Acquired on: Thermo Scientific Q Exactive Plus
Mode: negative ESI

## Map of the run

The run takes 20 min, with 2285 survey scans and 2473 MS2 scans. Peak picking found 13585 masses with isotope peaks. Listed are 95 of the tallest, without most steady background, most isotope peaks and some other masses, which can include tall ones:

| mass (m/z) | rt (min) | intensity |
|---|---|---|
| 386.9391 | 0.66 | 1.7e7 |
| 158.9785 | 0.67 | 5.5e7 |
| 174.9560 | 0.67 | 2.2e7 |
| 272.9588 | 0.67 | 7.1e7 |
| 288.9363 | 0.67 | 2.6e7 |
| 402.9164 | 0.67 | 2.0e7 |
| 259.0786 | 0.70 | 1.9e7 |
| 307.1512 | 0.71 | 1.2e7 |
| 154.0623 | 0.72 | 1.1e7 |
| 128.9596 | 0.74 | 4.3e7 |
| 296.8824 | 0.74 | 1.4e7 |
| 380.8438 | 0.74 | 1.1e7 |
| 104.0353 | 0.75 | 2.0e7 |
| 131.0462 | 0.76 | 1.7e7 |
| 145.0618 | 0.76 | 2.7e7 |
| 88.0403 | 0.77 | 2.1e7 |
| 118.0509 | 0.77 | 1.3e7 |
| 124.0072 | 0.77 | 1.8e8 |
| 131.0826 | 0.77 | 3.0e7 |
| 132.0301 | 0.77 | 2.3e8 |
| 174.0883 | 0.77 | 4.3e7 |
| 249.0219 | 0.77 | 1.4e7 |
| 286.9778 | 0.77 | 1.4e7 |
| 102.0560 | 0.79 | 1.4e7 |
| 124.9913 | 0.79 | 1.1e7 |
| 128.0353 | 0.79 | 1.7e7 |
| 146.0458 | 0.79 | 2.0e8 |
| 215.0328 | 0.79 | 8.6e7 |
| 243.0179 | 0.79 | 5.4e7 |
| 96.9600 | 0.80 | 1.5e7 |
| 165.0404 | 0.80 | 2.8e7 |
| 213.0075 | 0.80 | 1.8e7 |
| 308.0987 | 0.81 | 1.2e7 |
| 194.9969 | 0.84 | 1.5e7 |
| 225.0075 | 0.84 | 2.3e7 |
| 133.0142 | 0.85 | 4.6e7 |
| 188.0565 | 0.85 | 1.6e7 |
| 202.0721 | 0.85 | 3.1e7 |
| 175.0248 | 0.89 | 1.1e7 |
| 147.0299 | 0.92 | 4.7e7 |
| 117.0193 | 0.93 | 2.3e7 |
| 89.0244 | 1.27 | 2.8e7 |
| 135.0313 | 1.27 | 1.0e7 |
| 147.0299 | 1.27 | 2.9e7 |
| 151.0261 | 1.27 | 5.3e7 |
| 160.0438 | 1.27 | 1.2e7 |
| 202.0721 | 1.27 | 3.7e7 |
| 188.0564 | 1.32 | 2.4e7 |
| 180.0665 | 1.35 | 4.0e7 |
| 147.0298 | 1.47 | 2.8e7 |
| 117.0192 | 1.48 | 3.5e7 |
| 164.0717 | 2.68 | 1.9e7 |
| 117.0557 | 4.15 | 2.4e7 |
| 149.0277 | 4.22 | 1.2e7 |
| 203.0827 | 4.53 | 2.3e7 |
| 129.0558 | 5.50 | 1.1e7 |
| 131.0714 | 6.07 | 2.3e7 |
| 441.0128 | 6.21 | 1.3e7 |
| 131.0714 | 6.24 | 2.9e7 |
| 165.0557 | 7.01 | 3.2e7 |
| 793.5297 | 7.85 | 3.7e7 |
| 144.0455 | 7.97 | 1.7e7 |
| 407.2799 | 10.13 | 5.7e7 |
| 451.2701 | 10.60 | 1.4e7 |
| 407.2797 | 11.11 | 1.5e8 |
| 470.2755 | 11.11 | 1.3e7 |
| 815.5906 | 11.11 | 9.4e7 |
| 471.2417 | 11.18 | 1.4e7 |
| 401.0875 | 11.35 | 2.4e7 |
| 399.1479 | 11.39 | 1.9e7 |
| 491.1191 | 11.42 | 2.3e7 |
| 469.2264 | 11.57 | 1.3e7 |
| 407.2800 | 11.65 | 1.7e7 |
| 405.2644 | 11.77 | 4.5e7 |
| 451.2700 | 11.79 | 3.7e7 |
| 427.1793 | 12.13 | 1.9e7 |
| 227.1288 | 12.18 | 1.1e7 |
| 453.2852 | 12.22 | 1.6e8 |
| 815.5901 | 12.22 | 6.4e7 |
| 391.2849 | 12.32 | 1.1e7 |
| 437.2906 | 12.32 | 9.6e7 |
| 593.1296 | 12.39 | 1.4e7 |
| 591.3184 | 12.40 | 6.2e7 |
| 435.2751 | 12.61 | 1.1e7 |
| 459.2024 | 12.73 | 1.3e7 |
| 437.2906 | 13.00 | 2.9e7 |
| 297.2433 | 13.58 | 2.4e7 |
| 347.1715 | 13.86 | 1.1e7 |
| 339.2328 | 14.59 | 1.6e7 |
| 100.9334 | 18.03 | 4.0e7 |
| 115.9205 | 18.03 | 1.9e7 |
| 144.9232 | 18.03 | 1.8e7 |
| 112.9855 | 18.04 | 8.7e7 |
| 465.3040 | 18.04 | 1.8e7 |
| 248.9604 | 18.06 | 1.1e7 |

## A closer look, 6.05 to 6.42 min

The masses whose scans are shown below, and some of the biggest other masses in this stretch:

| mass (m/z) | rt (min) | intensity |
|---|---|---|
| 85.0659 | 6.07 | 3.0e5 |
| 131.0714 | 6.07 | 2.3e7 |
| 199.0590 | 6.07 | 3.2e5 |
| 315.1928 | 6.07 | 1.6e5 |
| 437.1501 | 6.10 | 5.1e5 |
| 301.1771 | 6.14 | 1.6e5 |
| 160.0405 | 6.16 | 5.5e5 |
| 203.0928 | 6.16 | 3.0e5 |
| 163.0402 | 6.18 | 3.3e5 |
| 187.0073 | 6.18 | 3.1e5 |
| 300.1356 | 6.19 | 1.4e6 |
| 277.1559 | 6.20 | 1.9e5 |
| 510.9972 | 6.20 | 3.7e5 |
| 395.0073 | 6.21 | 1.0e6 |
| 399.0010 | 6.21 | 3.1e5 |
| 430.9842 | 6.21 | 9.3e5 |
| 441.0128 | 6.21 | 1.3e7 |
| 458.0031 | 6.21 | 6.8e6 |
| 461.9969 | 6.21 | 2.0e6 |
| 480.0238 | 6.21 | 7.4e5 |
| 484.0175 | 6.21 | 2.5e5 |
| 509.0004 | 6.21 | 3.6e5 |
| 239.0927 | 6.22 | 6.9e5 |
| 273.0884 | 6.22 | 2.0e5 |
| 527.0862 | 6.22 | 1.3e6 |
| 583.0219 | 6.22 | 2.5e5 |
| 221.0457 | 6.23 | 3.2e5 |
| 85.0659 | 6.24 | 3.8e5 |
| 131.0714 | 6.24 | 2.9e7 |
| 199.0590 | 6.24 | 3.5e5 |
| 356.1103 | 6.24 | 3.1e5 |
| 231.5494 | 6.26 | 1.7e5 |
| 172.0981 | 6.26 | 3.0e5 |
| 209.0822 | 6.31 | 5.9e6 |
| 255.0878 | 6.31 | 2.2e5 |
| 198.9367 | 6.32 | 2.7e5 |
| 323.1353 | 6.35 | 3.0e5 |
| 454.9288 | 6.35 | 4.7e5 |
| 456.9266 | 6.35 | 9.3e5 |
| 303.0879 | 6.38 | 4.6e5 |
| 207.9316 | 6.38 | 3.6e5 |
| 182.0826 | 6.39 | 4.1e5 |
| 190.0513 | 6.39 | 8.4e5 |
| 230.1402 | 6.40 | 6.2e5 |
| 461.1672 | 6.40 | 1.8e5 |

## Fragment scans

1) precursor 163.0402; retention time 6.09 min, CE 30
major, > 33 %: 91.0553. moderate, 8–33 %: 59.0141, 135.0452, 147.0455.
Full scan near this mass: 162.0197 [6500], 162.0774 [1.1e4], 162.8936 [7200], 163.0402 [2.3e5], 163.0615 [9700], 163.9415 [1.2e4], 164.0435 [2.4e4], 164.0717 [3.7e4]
C9H7O3-; most likely C9H8O3 as [M-H]-. No structure assigned.
Possible structures for C9H8O3 [M-H]- (probability): 0.25 Phenylpyruvic acid, O=C(O)C(=O)Cc1ccccc1; 0.04 hydroxy cinnamate, O=C(C=Cc1ccccc1)OO; 0.71 something else
Fragment ions: 59.0141 C2H3O2- (loss of C7H4O); 91.0553 C7H7- (loss of C2O3); 135.0452 C8H7O2- (loss of CO)

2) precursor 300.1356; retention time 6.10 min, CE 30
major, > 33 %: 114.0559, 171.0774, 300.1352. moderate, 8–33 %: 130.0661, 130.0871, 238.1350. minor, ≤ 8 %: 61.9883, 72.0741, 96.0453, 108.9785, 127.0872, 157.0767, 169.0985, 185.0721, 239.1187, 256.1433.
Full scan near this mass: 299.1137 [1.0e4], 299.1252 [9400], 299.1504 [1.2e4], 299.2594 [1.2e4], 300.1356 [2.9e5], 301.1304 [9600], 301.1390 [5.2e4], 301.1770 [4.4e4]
Composition C16H18N3O3-; not identified further. Likely class: Carboxylic acids and derivatives.
Fragment ions: 96.0453 C5H6NO-; 114.0559 C5H8NO2- (loss of C11H10N2O); 127.0872 C6H11N2O- (loss of C10H7NO2); 130.0661 C9H8N- (loss of C7H10N2O3); 130.0871 C6H12NO2- (loss of C10H6N2O); 157.0767 C10H9N2- (loss of C6H9NO3); 169.0985 C8H13N2O2- (loss of C8H5NO); 171.0774 C7H11N2O3- (loss of C9H7N); 185.0721 C11H9N2O- (loss of C5H9NO2); 238.1350 C15H16N3- (loss of CH2O3); 239.1187 C15H15N2O- (loss of CH3NO2); 300.1352 C16H18N3O3- (precursor)

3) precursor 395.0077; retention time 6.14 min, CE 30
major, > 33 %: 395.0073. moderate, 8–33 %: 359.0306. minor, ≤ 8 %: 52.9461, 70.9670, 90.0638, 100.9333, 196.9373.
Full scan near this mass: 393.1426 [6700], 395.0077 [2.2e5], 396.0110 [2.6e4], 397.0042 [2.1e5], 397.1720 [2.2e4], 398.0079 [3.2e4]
Tentatively Sucralose, OCC1OC(OC2(CCl)OC(CCl)C(O)C2O)C(O)C(O)C1Cl or a related isomer (C12H19Cl3O8, [M-H]-).
Fragment ions: 359.0306 C12H17Cl2O8- (loss of HCl); 395.0073 C12H18Cl3O8- (precursor)

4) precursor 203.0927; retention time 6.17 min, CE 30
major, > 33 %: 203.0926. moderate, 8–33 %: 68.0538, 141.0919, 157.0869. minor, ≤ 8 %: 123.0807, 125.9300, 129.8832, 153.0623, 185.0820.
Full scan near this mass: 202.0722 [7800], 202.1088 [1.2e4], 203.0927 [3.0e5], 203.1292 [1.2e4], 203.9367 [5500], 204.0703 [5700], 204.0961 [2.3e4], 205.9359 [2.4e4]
Composition C9H15O5-; not identified further.
Fragment ions: 123.0807 C8H11O- (loss of CH4O4); 141.0919 C8H13O2- (loss of CH2O3); 157.0869 C8H13O3- (loss of CH2O2); 185.0820 C9H13O4- (loss of H2O); 203.0926 C9H15O5- (precursor)

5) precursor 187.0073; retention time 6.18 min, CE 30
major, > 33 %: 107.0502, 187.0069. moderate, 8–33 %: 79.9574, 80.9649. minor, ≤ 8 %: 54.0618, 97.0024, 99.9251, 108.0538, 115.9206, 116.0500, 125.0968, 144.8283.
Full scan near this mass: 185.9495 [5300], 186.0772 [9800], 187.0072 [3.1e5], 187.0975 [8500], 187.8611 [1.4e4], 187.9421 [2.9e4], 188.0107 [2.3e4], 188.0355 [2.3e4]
Likely p-Cresol sulfate, Cc1ccc(OS(=O)(=O)O)cc1 (C7H8O4S, [M-H]-). Likely class: Organic sulfuric acids and derivatives.
Possible structures for C7H8O4S [M-H]- (probability): 0.73 p-Cresol sulfate, Cc1ccc(OS(=O)(=O)O)cc1; 0.05 o-cresol sulfate, Cc1ccccc1OS(=O)(=O)O; 0.22 something else
Fragment ions: 80.9649 HO3S- (loss of C7H6O); 107.0502 C7H7O- (loss of SO3); 187.0069 C7H7O4S- (precursor)

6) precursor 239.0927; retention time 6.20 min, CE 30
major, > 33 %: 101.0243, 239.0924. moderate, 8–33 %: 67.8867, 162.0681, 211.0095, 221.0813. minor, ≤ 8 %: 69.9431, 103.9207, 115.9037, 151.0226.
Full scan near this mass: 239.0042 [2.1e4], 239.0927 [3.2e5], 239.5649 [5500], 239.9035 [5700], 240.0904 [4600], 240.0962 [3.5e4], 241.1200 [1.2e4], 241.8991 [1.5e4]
C12H15O5-; most likely C12H16O5 as [M-H]-. No structure assigned.
Possible structures for C12H16O5 [M-H]- (probability): 0.28 4-hydroxy-5-(4-hydroxy-3-methoxyphenyl)pentanoic acid, COc1cc(CC(O)CCC(=O)O)ccc1O; 0.72 something else
Fragment ions: 101.0243 C4H5O3- (loss of C8H10O2); 162.0681 C10H10O2-•; 221.0813 C12H13O4- (loss of H2O); 239.0924 C12H15O5- (precursor)

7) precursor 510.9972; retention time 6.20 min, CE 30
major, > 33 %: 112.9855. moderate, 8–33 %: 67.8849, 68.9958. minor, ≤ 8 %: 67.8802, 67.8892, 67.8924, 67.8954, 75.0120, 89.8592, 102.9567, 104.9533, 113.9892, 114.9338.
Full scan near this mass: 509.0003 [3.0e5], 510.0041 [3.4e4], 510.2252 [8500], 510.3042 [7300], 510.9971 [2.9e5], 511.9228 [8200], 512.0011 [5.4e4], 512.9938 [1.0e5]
Reads as inorganic or metal-containing ion.

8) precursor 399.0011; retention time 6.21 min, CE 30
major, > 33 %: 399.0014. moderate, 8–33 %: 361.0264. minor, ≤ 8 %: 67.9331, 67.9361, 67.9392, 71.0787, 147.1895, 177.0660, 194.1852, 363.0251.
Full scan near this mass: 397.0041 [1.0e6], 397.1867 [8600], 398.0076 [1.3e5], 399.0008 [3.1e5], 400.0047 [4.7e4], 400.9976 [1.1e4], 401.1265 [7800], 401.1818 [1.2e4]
Tentative composition C15H11O11S-. This scan alone may not settle the call.

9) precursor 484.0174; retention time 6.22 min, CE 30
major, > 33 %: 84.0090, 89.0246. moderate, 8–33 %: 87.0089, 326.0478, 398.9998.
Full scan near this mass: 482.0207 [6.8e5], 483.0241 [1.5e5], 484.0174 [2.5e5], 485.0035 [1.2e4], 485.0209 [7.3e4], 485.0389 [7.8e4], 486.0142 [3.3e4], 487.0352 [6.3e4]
Unassigned.

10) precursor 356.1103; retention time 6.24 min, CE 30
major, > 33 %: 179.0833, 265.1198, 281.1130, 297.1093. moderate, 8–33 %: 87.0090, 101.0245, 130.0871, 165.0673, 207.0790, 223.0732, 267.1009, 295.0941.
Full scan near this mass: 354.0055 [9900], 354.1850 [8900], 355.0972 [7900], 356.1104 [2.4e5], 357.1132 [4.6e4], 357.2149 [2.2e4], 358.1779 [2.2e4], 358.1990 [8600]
Best formula C14H19N3O8 as [M-H]-; not identified further.
Fragment ions: 87.0090 C3H3O3-; 101.0245 C4H5O3-; 130.0871 C6H12NO2-; 165.0673 C8H9N2O2- (loss of C6H9NO6); 179.0833 C9H11N2O2- (loss of C5H7NO6); 207.0790 C13H9N3-•; 265.1198 C13H17N2O4- (loss of CHNO4); 281.1130 C13H17N2O5- (loss of CHNO3); 295.0941 C13H15N2O6- (loss of CH3NO2); 297.1093 C13H17N2O6- (loss of CHNO2)

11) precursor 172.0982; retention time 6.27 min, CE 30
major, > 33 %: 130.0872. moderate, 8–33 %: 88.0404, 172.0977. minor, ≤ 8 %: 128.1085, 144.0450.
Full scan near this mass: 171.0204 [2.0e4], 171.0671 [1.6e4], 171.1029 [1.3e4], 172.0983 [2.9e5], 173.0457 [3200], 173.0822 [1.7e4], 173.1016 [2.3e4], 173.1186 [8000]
C8H14NO3-; most likely C8H15NO3 as [M-H]-. No structure assigned. Likely class: Carboxylic acids and derivatives.
Possible structures for C8H15NO3 [M-H]- (probability): 0.43 N-acetyl-l-leucine, CC(=O)NC(CC(C)C)C(=O)O; 0.08 N-Acetyl-allo-isoleucine, CCC(C)C(NC(C)=O)C(=O)O; 0.49 something else
Fragment ions: 88.0404 C3H6NO2- (loss of C5H8O); 128.1085 C7H14NO- (loss of CO2); 130.0872 C6H12NO2- (loss of C2H2O); 172.0977 C8H14NO3- (precursor)

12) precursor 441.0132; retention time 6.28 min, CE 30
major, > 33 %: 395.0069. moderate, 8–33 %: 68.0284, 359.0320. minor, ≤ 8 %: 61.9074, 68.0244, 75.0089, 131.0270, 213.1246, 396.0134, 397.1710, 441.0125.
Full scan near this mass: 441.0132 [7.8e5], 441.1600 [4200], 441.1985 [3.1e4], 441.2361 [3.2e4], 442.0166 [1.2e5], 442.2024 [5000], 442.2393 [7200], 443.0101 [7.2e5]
Comes out with scan 3, and the two masses fit one molecule, C12H19Cl3O8, as [M-H]- there and [M+HCOO]- here. So this ion is probably C13H20Cl3O10-.
Fragment ions: 75.0089 C2H3O3-; 395.0069 C12H18Cl3O8- (loss of CH2O2); 441.0125 C13H20Cl3O10- (precursor)

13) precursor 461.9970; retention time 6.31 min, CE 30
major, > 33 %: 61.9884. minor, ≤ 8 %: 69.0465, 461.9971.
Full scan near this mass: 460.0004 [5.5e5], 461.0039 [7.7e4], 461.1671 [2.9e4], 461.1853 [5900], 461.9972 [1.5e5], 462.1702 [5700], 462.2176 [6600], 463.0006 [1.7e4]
Formula candidates: C10H14N3O14P2-, score 0.46.

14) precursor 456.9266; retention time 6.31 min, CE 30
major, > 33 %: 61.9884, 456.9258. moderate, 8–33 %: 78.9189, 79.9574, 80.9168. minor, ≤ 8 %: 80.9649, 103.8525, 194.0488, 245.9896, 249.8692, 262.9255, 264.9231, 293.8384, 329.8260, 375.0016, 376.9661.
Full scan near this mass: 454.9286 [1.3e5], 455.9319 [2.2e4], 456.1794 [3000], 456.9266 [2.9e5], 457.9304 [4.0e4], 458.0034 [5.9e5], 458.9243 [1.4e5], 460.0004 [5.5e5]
Reads as inorganic or metal-containing ion.

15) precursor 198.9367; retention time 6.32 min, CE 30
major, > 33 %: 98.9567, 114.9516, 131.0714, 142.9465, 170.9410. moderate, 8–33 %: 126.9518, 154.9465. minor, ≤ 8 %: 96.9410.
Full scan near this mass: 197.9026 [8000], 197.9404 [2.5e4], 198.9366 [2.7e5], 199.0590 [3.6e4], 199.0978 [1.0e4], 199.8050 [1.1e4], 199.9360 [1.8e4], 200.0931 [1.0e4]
Reads as inorganic or metal-containing ion.

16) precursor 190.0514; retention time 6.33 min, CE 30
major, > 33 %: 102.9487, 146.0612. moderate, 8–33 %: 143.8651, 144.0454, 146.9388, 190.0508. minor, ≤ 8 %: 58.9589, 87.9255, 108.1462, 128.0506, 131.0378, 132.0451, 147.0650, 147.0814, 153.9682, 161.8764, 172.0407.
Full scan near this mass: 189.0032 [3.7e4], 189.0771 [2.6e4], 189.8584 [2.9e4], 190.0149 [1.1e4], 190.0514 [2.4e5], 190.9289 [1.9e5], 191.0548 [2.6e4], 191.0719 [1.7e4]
Composition C10H8NO3-; not identified further. Likely class: Indoles and derivatives.
Fragment ions: 144.0454 C9H6NO- (loss of CH2O2); 146.0612 C9H8NO- (loss of CO2); 172.0407 C10H6NO2- (loss of H2O); 190.0508 C10H8NO3- (precursor)

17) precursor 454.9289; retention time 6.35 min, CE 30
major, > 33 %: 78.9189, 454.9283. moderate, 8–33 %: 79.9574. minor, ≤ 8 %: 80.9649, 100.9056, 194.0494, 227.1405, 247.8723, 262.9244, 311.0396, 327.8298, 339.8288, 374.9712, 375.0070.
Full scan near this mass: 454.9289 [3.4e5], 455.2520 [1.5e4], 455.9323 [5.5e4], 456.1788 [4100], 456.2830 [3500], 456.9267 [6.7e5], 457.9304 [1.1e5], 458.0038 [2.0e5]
Reads as inorganic or metal-containing ion.

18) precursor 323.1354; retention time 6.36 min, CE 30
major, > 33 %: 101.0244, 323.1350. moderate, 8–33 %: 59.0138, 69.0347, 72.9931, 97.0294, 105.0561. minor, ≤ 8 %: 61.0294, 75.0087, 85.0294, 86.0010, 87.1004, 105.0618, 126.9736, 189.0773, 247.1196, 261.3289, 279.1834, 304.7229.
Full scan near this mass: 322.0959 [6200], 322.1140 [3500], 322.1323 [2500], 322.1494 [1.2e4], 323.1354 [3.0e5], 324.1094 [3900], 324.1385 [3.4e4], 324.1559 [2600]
C13H23O9-; most likely C13H24O9 as [M-H]-. No structure assigned.
Possible structures for C13H24O9 [M-H]- (probability): 0.41 COC(=O)COCCOCCOCCOCCOCC(=O)O; 0.59 something else
Fragment ions: 59.0138 C2H3O2-; 61.0294 C2H5O2-; 69.0347 C4H5O-; 72.9931 C2HO3-; 75.0087 C2H3O3-; 85.0294 C4H5O2-; 97.0294 C5H5O2-; 101.0244 C4H5O3-; 105.0561 C4H9O3-; 189.0773 C8H13O5- (loss of C5H10O4); 323.1350 C13H23O9- (precursor)

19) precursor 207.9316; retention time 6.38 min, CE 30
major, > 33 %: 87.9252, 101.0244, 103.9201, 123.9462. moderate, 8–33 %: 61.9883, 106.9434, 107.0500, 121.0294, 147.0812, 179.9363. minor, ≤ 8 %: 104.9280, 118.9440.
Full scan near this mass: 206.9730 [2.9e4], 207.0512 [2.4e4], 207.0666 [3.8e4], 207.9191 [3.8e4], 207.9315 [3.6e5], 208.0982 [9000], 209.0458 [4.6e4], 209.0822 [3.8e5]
Reads as inorganic or metal-containing ion.

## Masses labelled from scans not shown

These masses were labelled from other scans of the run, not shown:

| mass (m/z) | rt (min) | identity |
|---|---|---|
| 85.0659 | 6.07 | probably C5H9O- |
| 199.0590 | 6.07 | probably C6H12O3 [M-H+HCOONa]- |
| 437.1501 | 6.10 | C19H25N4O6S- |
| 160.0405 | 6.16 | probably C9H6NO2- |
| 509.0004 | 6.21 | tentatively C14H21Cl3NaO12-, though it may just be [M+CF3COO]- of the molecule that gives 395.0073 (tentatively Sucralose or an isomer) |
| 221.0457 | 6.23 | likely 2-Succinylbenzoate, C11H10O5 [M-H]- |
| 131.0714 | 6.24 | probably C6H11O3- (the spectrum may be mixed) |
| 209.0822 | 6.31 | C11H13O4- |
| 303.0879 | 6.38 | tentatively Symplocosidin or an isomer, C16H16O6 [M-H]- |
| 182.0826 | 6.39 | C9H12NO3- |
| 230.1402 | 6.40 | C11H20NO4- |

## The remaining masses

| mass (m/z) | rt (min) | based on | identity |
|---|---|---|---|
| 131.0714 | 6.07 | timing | probably [M-H]- of the molecule that gives 199.0590 (C6H12O3) |
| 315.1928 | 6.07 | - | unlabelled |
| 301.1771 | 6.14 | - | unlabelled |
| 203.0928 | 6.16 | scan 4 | C9H15O5- |
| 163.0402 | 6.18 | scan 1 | probably C9H8O3 [M-H]- |
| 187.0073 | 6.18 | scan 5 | likely p-Cresol sulfate, C7H8O4S [M-H]- |
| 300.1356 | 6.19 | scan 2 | C16H18N3O3- |
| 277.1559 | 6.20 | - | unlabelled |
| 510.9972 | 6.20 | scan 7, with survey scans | probably an isotope peak of 509.0004 |
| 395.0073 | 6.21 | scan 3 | tentatively Sucralose or an isomer, C12H19Cl3O8 [M-H]- |
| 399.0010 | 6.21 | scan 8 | tentatively C15H11O11S- |
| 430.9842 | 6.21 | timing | probably [M+Cl]- of the molecule that gives 395.0073 (tentatively Sucralose or an isomer) |
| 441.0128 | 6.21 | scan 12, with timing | probably [M+HCOO]- of the molecule that gives 395.0073 (tentatively Sucralose or an isomer) |
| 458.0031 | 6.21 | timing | probably [M+NO3]- of the molecule that gives 395.0073 (tentatively Sucralose or an isomer) |
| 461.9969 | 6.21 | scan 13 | unlabelled |
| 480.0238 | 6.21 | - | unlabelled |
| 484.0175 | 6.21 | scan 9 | unlabelled |
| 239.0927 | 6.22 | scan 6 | probably C12H16O5 [M-H]- |
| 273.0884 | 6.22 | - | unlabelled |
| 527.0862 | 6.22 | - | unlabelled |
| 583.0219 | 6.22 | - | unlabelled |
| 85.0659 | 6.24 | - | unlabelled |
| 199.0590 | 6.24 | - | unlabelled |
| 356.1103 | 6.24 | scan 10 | probably C14H19N3O8 [M-H]- |
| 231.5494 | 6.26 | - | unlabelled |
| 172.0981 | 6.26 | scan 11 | probably C8H15NO3 [M-H]- |
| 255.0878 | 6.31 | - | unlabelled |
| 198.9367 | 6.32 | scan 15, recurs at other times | probably an inorganic or metal-containing ion (perhaps background, or a peak's tail) |
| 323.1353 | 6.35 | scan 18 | probably C13H24O9 [M-H]- |
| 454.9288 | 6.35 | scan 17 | probably an inorganic or metal-containing ion |
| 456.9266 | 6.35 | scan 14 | probably an inorganic or metal-containing ion |
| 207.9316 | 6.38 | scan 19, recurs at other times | probably an inorganic or metal-containing ion (perhaps background, or a peak's tail) |
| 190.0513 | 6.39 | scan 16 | C10H8NO3- |
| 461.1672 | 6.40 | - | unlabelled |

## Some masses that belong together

- At 6.07 min, 2 masses probably come from one molecule, C6H12O3: 199.0590 [M-H+HCOONa]- and 131.0714 [M-H]-.
- At 6.21 min, 4 masses probably come from one molecule, tentatively Sucralose or an isomer (C12H19Cl3O8): 395.0073 [M-H]-, 441.0128 [M+HCOO]-, 430.9842 [M+Cl]- and 458.0031 [M+NO3]-.